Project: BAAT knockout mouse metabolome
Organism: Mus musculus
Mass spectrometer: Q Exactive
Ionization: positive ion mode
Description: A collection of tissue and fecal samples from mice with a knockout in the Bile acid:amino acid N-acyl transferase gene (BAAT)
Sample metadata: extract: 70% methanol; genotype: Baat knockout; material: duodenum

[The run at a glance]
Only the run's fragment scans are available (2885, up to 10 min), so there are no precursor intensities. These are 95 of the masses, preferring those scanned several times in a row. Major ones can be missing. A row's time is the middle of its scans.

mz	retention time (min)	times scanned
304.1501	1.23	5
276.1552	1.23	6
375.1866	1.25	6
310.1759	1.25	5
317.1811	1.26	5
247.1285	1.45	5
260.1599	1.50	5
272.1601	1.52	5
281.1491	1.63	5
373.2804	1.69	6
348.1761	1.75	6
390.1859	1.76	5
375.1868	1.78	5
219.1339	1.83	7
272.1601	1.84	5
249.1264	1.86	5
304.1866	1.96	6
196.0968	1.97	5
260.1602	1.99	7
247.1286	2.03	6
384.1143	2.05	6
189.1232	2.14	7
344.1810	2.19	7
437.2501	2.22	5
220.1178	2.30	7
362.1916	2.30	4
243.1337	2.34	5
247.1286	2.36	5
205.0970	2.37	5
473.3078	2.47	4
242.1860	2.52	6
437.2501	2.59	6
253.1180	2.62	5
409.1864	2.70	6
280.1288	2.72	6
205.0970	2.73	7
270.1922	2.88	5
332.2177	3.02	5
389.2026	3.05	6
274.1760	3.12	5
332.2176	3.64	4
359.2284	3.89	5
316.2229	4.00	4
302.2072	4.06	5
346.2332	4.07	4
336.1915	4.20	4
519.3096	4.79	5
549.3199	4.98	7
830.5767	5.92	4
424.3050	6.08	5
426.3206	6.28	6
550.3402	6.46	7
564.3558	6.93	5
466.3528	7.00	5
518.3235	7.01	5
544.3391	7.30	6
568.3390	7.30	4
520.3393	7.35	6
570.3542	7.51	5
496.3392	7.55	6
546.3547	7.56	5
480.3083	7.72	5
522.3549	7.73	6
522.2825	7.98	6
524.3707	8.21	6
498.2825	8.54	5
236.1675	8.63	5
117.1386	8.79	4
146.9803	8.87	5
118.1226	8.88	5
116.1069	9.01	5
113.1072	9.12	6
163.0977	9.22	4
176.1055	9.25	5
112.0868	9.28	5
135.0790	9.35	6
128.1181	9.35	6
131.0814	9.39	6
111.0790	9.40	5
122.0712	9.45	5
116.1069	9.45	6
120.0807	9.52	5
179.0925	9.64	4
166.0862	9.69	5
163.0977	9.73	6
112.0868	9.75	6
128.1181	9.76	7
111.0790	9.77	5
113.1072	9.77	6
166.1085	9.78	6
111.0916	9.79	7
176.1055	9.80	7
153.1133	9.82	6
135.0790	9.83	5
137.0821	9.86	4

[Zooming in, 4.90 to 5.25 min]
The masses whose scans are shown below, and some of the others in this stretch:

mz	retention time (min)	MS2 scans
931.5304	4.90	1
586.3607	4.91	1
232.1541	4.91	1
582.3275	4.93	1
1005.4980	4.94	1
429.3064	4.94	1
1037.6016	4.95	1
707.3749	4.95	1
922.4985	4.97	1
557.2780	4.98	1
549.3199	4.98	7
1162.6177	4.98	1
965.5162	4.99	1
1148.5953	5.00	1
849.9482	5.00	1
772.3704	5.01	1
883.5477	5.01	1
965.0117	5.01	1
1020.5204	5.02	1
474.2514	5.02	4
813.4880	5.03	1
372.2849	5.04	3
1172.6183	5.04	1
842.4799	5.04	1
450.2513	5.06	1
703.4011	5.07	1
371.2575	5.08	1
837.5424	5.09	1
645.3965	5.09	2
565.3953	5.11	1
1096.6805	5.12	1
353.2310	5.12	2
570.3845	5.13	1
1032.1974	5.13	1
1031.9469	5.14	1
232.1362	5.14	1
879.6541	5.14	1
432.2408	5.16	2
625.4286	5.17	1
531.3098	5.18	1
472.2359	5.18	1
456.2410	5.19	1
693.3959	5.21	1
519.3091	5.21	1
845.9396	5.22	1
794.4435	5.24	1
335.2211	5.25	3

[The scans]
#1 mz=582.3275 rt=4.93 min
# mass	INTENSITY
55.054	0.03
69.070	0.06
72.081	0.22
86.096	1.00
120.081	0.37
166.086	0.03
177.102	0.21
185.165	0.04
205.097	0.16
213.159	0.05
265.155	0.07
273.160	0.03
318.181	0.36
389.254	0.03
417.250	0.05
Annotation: Likely formula C31H43N5O6 ([M+H]+, ion C31H44N5O6+). (p = 1.00).
Ranked candidates for C31H43N5O6 [M+H]+: CCC(C)C(NC(=O)C(Cc1ccccc1)NC(=O)CN)C(=O)NC(C(=O)NC(Cc1ccccc1)C(=O)O)C(C)C (in silico): 20%; not listed: 80%
Peaks: 417.250 C22H33N4O4+ (loss of C9H11NO2); 318.181 C17H24N3O3+; 265.155 C14H21N2O3+; 213.159 C11H21N2O2+; 205.097 C11H13N2O2+; 177.102 C10H13N2O+; 120.081 C8H10N+; 86.096 C5H12N+; 72.081 C4H10N+; 69.070 C5H9+

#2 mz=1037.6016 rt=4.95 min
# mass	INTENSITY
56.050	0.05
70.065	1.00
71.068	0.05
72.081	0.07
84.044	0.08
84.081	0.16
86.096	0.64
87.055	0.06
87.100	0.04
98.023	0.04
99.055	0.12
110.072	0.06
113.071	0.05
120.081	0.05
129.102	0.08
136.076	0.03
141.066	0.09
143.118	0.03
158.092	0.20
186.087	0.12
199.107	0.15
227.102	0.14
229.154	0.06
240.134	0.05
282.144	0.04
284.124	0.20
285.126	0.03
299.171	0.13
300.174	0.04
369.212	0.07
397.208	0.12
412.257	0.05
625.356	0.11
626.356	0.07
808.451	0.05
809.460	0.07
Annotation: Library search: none. No formula scored well. Small ions: 158.092 C6H12N3O2+, 141.066 C6H9N2O2+, 129.102 C6H13N2O+, 110.072 C5H8N3+, 99.055 C4H7N2O+, 87.055 C3H7N2O+, 86.096 C5H12N+, 84.081 C5H10N+, 84.044 C4H6NO+, 72.081 C4H10N+, 70.065 C4H8N+.

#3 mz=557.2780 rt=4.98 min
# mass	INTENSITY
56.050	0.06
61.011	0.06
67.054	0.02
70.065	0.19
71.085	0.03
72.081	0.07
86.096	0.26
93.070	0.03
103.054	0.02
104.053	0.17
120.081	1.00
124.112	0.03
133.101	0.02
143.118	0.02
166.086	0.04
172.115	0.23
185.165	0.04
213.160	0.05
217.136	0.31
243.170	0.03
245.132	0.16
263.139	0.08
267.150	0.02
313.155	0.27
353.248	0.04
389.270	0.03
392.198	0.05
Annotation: Likely formula C29H40N4O5S ([M+H]+, ion C29H41N4O5S+). (p = 0.99). Class: Polypeptides.
Ranked candidates for C29H40N4O5S [M+H]+: CSCCC(N)C(=O)NC(CC(C)C)C(=O)NC(Cc1ccccc1)C(=O)NC(Cc1ccccc1)C(=O)O (in silico): 8%; CCC(C)C(NC(=O)C(N)CCSC)C(=O)NC(Cc1ccccc1)C(=O)NC(Cc1ccccc1)C(=O)O (in silico): 7%; not listed: 85%
Peaks: 263.139 C14H19N2O3+; 217.136 C10H21N2OS+; 213.160 C11H21N2O2+; 172.115 C9H18NS+; 166.086 C9H12NO2+; 120.081 C8H10N+; 104.053 C4H10NS+; 86.096 C5H12N+; 72.081 C4H10N+; 70.065 C4H8N+; 61.011 C2H5S+; 56.050 C3H6N+

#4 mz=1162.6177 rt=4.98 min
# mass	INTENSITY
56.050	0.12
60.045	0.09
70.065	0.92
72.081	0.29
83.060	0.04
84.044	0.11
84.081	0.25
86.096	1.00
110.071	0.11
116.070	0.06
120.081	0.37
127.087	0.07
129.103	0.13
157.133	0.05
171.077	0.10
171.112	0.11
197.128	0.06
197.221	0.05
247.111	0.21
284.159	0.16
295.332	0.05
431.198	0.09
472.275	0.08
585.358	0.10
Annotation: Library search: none. No formula scored well. Small ions: 171.077 C7H11N2O3+, 157.133 C8H17N2O+, 129.103 C6H13N2O+, 127.087 C6H11N2O+, 120.081 C8H10N+, 116.070 C5H10NO2+, 110.071 C5H8N3+, 86.096 C5H12N+, 84.081 C5H10N+, 84.044 C4H6NO+, 72.081 C4H10N+, 70.065 C4H8N+, 60.045 C2H6NO+, 56.050 C3H6N+.

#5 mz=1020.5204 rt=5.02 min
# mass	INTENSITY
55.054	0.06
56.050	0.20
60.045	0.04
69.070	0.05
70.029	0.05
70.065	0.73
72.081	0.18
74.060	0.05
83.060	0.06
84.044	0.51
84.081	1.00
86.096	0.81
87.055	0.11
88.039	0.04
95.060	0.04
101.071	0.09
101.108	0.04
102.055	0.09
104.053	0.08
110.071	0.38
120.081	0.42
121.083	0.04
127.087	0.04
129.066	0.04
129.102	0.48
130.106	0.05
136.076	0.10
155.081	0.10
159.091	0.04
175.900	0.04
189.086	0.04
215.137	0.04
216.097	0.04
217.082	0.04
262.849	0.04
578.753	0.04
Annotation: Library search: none. No formula scored well. Small ions: 155.081 C7H11N2O2+, 136.076 C8H10NO+, 129.102 C6H13N2O+, 120.081 C8H10N+, 110.071 C5H8N3+, 102.055 C4H8NO2+, 101.071 C4H9N2O+, 87.055 C3H7N2O+, 86.096 C5H12N+, 84.081 C5H10N+, 84.044 C4H6NO+, 83.060 C4H7N2+, 72.081 C4H10N+, 70.065 C4H8N+, 70.029 C3H4NO+, 69.070 C5H9+, 56.050 C3H6N+, 55.054 C4H7+.

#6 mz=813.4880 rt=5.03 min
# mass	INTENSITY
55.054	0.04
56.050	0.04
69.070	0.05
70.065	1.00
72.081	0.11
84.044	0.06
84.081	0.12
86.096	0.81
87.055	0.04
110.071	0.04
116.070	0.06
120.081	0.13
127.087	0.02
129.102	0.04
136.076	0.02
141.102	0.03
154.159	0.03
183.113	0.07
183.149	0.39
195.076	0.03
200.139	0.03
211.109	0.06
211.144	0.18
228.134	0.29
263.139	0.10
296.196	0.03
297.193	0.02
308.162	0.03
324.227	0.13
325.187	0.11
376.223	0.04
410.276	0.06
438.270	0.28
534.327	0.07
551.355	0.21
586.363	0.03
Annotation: Likely formula C41H64N8O9 ([M+H]+, ion C41H65N8O9+). (p = 0.94).
Peaks: 551.355 C27H47N6O6+; 534.327 C27H44N5O6+; 410.276 C20H36N5O4+; 324.227 C17H30N3O3+; 263.139 C14H19N2O3+; 228.134 C10H18N3O3+; 211.144 C11H19N2O2+; 183.149 C10H19N2O+; 183.113 C9H15N2O2+; 129.102 C6H13N2O+; 120.081 C8H10N+; 116.070 C5H10NO2+; 110.071 C5H8N3+; 86.096 C5H12N+; 84.081 C5H10N+; 84.044 C4H6NO+; 72.081 C4H10N+; 70.065 C4H8N+; 69.070 C5H9+; 56.050 C3H6N+

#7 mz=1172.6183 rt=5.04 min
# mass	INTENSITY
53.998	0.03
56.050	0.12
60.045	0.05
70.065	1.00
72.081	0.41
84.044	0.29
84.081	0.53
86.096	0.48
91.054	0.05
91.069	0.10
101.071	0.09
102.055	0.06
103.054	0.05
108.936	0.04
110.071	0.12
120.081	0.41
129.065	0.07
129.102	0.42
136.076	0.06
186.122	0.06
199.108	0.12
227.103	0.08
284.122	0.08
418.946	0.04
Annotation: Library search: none. No formula scored well. Small ions: 136.076 C8H10NO+, 129.102 C6H13N2O+, 129.065 C5H9N2O2+, 120.081 C8H10N+, 110.071 C5H8N3+, 103.054 C8H7+, 102.055 C4H8NO2+, 101.071 C4H9N2O+, 86.096 C5H12N+, 84.081 C5H10N+, 84.044 C4H6NO+, 72.081 C4H10N+, 70.065 C4H8N+, 60.045 C2H6NO+, 56.050 C3H6N+.

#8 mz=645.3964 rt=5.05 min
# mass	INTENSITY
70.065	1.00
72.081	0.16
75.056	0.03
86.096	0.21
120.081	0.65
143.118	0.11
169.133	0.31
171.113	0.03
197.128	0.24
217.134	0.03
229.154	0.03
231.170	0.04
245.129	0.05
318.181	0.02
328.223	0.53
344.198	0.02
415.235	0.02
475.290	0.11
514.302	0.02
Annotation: Likely formula C33H52N6O7 ([M+H]+, ion C33H53N6O7+). (p = 0.97).
Peaks: 475.290 C25H39N4O5+ (loss of C8H14N2O2); 328.223 C16H30N3O4+; 245.129 C14H17N2O2+; 197.128 C10H17N2O2+; 169.133 C9H17N2O+; 143.118 C7H15N2O+; 120.081 C8H10N+; 86.096 C5H12N+; 72.081 C4H10N+; 70.065 C4H8N+

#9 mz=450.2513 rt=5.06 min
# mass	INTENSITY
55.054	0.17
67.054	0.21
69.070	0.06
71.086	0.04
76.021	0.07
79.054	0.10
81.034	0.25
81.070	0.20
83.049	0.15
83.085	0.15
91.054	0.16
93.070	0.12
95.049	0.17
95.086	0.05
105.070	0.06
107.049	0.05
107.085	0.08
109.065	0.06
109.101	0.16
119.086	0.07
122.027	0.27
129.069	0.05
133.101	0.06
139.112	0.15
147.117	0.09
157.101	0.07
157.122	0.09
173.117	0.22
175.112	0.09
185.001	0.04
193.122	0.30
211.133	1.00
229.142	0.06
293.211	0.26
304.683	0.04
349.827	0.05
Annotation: Likely formula C21H39NO7S ([M+H]+, ion C21H40NO7S+). (p = 0.95).
Peaks: 293.211 C18H29O3+; 211.133 C12H19O3+; 193.122 C12H17O2+; 175.112 C12H15O+; 173.117 C9H17O3+; 157.122 C9H17O2+; 157.101 C12H13+; 147.117 C11H15+; 139.112 C9H15O+; 133.101 C10H13+; 129.069 C10H9+; 122.027 C3H8NO2S+; 119.086 C9H11+; 109.101 C8H13+; 109.065 C7H9O+; 107.085 C8H11+; 107.049 C7H7O+; 105.070 C8H9+; 95.086 C7H11+; 95.049 C6H7O+; 93.070 C7H9+; 91.054 C7H7+; 83.085 C6H11+; 83.049 C5H7O+; 81.070 C6H9+; 81.034 C5H5O+; 79.054 C6H7+; 76.021 C2H6NS+; 71.086 C5H11+; 69.070 C5H9+; 67.054 C5H7+; 55.054 C4H7+

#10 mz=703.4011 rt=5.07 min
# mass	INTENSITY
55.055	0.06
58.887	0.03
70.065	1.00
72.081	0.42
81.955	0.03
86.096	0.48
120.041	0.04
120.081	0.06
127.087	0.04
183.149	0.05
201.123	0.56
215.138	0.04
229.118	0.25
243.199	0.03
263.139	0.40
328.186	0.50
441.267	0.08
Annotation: Likely formula C35H54N6O9 ([M+H]+, ion C35H55N6O9+). (p = 0.99). Class: Polypeptides.
Peaks: 328.186 C15H26N3O5+; 263.139 C14H19N2O3+; 229.118 C10H17N2O4+; 201.123 C9H17N2O3+; 183.149 C10H19N2O+; 120.081 C8H10N+; 86.096 C5H12N+; 72.081 C4H10N+; 70.065 C4H8N+; 55.055 C4H7+

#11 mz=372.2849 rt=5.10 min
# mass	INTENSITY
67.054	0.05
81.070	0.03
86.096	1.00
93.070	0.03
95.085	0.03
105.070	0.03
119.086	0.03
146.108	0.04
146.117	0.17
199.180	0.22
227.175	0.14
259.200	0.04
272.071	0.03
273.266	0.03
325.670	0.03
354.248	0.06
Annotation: Likely formula C19H37N3O4 ([M+H]+, ion C19H38N3O4+). (p = 0.98).
Peaks: 259.200 C13H27N2O3+ (loss of C6H11NO); 227.175 C12H23N2O2+ (loss of C7H15NO2); 199.180 C11H23N2O+ (loss of C8H15NO3); 146.117 C7H16NO2+; 86.096 C5H12N+; 67.054 C5H7+

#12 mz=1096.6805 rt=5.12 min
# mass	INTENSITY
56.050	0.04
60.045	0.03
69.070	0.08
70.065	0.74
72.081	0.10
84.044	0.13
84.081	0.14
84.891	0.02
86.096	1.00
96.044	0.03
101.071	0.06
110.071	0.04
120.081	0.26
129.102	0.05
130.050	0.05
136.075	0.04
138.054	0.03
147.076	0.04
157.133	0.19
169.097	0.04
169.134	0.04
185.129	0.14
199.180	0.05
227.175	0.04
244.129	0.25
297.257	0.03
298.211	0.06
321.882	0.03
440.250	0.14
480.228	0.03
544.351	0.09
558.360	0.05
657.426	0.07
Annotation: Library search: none. No formula scored well. Small ions: 157.133 C8H17N2O+, 129.102 C6H13N2O+, 120.081 C8H10N+, 101.071 C4H9N2O+, 86.096 C5H12N+, 84.081 C5H10N+, 84.044 C4H6NO+, 72.081 C4H10N+, 70.065 C4H8N+, 69.070 C5H9+.

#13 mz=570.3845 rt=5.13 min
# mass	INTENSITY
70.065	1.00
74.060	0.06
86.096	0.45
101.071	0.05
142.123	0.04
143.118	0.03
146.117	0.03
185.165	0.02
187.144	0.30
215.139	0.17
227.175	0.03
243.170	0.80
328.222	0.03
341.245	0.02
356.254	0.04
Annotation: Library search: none. Candidate ion formulas, none certain: C28H52N5O7+, score 0.21. Small ions: 101.071 C4H9N2O+, 86.096 C5H12N+, 74.060 C3H8NO+, 70.065 C4H8N+.

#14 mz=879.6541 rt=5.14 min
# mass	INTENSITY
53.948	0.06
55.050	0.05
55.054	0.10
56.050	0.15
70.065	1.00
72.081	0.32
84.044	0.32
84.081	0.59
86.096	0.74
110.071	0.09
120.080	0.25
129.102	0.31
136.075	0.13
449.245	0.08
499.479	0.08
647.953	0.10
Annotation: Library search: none. No formula scored well. Small ions: 136.075 C8H10NO+, 129.102 C6H13N2O+, 120.080 C8H10N+, 110.071 C5H8N3+, 86.096 C5H12N+, 84.081 C5H10N+, 84.044 C4H6NO+, 72.081 C4H10N+, 70.065 C4H8N+, 56.050 C3H6N+, 55.054 C4H7+.

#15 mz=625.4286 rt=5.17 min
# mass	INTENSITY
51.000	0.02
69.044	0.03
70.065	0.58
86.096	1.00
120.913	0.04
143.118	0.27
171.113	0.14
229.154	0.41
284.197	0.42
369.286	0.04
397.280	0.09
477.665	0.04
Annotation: Likely formula C31H56N6O7 ([M+H]+, ion C31H57N6O7+). (p = 0.99).
Peaks: 397.280 C20H37N4O4+; 369.286 C19H37N4O3+; 284.197 C14H26N3O3+; 229.154 C11H21N2O3+; 171.113 C8H15N2O2+; 143.118 C7H15N2O+; 86.096 C5H12N+; 70.065 C4H8N+

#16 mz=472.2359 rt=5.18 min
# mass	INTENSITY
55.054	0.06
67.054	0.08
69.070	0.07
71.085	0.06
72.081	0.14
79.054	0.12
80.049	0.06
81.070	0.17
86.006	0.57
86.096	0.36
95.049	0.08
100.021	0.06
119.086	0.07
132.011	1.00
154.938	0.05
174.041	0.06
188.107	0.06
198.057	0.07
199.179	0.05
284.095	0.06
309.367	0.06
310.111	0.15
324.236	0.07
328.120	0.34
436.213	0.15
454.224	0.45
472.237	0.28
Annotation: Ion formula probably C23H38NO7S+. (p = 0.57).
Peaks: 472.237 precursor; 454.224 C23H36NO6S+ (loss of H2O); 436.213 C23H34NO5S+ (loss of 2 H2O); 328.120 C15H22NO5S+ (loss of C8H16O2); 324.236 C19H34NOS+ (loss of C4H4O6); 310.111 C15H20NO4S+ (loss of C8H18O3); 284.095 C13H18NO4S+ (loss of C10H20O3); 188.107 C12H14NO+; 132.011 C4H6NO2S+; 119.086 C9H11+; 100.021 C4H6NS+; 95.049 C6H7O+; 86.096 C5H12N+; 86.006 C3H4NS+; 81.070 C6H9+; 80.049 C5H6N+; 79.054 C6H7+; 72.081 C4H10N+; 71.085 C5H11+; 69.070 C5H9+; 67.054 C5H7+; 55.054 C4H7+

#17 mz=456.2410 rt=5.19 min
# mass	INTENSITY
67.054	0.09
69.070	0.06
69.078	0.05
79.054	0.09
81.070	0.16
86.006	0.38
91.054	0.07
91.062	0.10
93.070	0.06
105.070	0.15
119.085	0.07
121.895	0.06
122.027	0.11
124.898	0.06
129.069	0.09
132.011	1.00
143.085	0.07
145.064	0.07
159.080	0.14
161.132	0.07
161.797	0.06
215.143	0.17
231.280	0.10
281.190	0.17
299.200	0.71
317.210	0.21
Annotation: Likely formula C23H37NO6S ([M+H]+, ion C23H38NO6S+). (p = 0.91).
Ranked candidates for C23H37NO6S [M+H]+: CCCCCC(O)C=CC1C(SCC(N)C(=O)O)CC(=O)C1CC=CCCCC(=O)O (in silico): 9%; 20-Hydroxy-leukotriene E4, NC(CSC(C=CC=CC=CCC=CCCCCCO)C(O)CCCC(=O)O)C(=O)O: 4%; Lipoxin E4, CCCCCC(O)C=CC=CC=CC=CC(SCC(N)C(=O)O)C(O)CCCC(=O)O: 3%; not listed: 84%
Peaks: 317.210 C20H29O3+ (loss of C3H9NO3S); 299.200 C20H27O2+; 281.190 C20H25O+; 215.143 C15H19O+; 161.132 C12H17+; 159.080 C11H11O+; 145.064 C10H9O+; 143.085 C11H11+; 132.011 C4H6NO2S+; 129.069 C10H9+; 122.027 C3H8NO2S+; 119.085 C9H11+; 105.070 C8H9+; 93.070 C7H9+; 91.054 C7H7+; 86.006 C3H4NS+; 81.070 C6H9+; 79.054 C6H7+; 69.070 C5H9+; 67.054 C5H7+

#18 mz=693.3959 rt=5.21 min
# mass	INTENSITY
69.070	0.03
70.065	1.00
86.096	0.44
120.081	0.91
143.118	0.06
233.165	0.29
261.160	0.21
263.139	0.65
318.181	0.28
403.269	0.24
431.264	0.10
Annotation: Likely formula C37H52N6O7 ([M+H]+, ion C37H53N6O7+). (p = 0.79).
Ranked candidates for C37H52N6O7 [M+H]+: CCC(C)C(N)C(=O)NCC(=O)NC(CC(C)C)C(=O)NC(Cc1ccccc1)C(=O)N1CCCC1C(=O)NC(Cc1ccccc1)C(=O)O (in silico): 8%; CCC(C)C(N)C(=O)NCC(=O)NC(C(=O)NC(Cc1ccccc1)C(=O)N1CCCC1C(=O)NC(Cc1ccccc1)C(=O)O)C(C)CC (in silico): 7%; not listed: 85%
Peaks: 431.264 C23H35N4O4+; 318.181 C17H24N3O3+; 263.139 C14H19N2O3+; 261.160 C15H21N2O2+; 233.165 C14H21N2O+; 143.118 C7H15N2O+; 120.081 C8H10N+; 86.096 C5H12N+; 70.065 C4H8N+

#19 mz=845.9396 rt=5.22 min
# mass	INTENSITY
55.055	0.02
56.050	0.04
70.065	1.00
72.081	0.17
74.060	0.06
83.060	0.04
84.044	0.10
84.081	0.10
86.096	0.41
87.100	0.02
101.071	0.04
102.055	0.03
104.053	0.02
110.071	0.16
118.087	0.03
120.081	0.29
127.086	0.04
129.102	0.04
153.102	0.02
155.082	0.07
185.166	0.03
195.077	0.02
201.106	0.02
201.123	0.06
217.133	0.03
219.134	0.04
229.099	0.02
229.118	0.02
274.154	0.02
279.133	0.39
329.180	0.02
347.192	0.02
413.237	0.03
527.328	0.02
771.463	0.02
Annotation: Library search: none. No formula scored well. Small ions: 155.082 C7H11N2O2+, 120.081 C8H10N+, 110.071 C5H8N3+, 86.096 C5H12N+, 84.081 C5H10N+, 84.044 C4H6NO+, 74.060 C3H8NO+, 72.081 C4H10N+, 70.065 C4H8N+.

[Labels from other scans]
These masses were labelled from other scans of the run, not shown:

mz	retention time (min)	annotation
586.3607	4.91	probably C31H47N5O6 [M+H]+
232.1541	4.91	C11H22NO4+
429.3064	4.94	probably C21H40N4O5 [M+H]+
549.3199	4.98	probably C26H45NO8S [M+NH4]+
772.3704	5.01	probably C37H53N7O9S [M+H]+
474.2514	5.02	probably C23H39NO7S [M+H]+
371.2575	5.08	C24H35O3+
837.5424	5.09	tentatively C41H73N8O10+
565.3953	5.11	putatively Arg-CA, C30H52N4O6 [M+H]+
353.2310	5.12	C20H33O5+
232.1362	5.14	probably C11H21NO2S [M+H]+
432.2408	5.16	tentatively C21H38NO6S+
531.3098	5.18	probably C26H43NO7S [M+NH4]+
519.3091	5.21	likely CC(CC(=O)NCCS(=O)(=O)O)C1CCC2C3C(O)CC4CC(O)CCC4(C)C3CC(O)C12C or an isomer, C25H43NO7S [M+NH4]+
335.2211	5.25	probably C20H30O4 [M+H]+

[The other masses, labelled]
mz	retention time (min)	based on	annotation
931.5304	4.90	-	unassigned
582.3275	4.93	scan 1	probably C31H43N5O6 [M+H]+
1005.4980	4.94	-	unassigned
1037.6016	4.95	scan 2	unassigned
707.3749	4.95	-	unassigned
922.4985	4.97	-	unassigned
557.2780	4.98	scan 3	probably C29H40N4O5S [M+H]+
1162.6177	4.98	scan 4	unassigned
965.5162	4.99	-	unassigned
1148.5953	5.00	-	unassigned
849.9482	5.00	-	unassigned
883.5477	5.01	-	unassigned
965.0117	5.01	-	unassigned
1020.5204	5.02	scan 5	unassigned
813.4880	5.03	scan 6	probably C41H64N8O9 [M+H]+
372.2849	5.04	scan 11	probably C19H37N3O4 [M+H]+
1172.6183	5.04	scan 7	unassigned
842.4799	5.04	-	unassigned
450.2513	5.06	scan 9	probably C21H39NO7S [M+H]+
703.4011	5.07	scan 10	probably C35H54N6O9 [M+H]+
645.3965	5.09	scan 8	probably C33H52N6O7 [M+H]+
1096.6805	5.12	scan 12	unassigned
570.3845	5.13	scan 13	unassigned
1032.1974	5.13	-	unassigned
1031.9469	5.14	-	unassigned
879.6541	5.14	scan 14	unassigned
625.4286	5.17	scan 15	probably C31H56N6O7 [M+H]+
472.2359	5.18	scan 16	tentatively C23H38NO7S+
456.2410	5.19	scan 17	probably C23H37NO6S [M+H]+
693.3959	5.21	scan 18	probably C37H52N6O7 [M+H]+
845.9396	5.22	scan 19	unassigned
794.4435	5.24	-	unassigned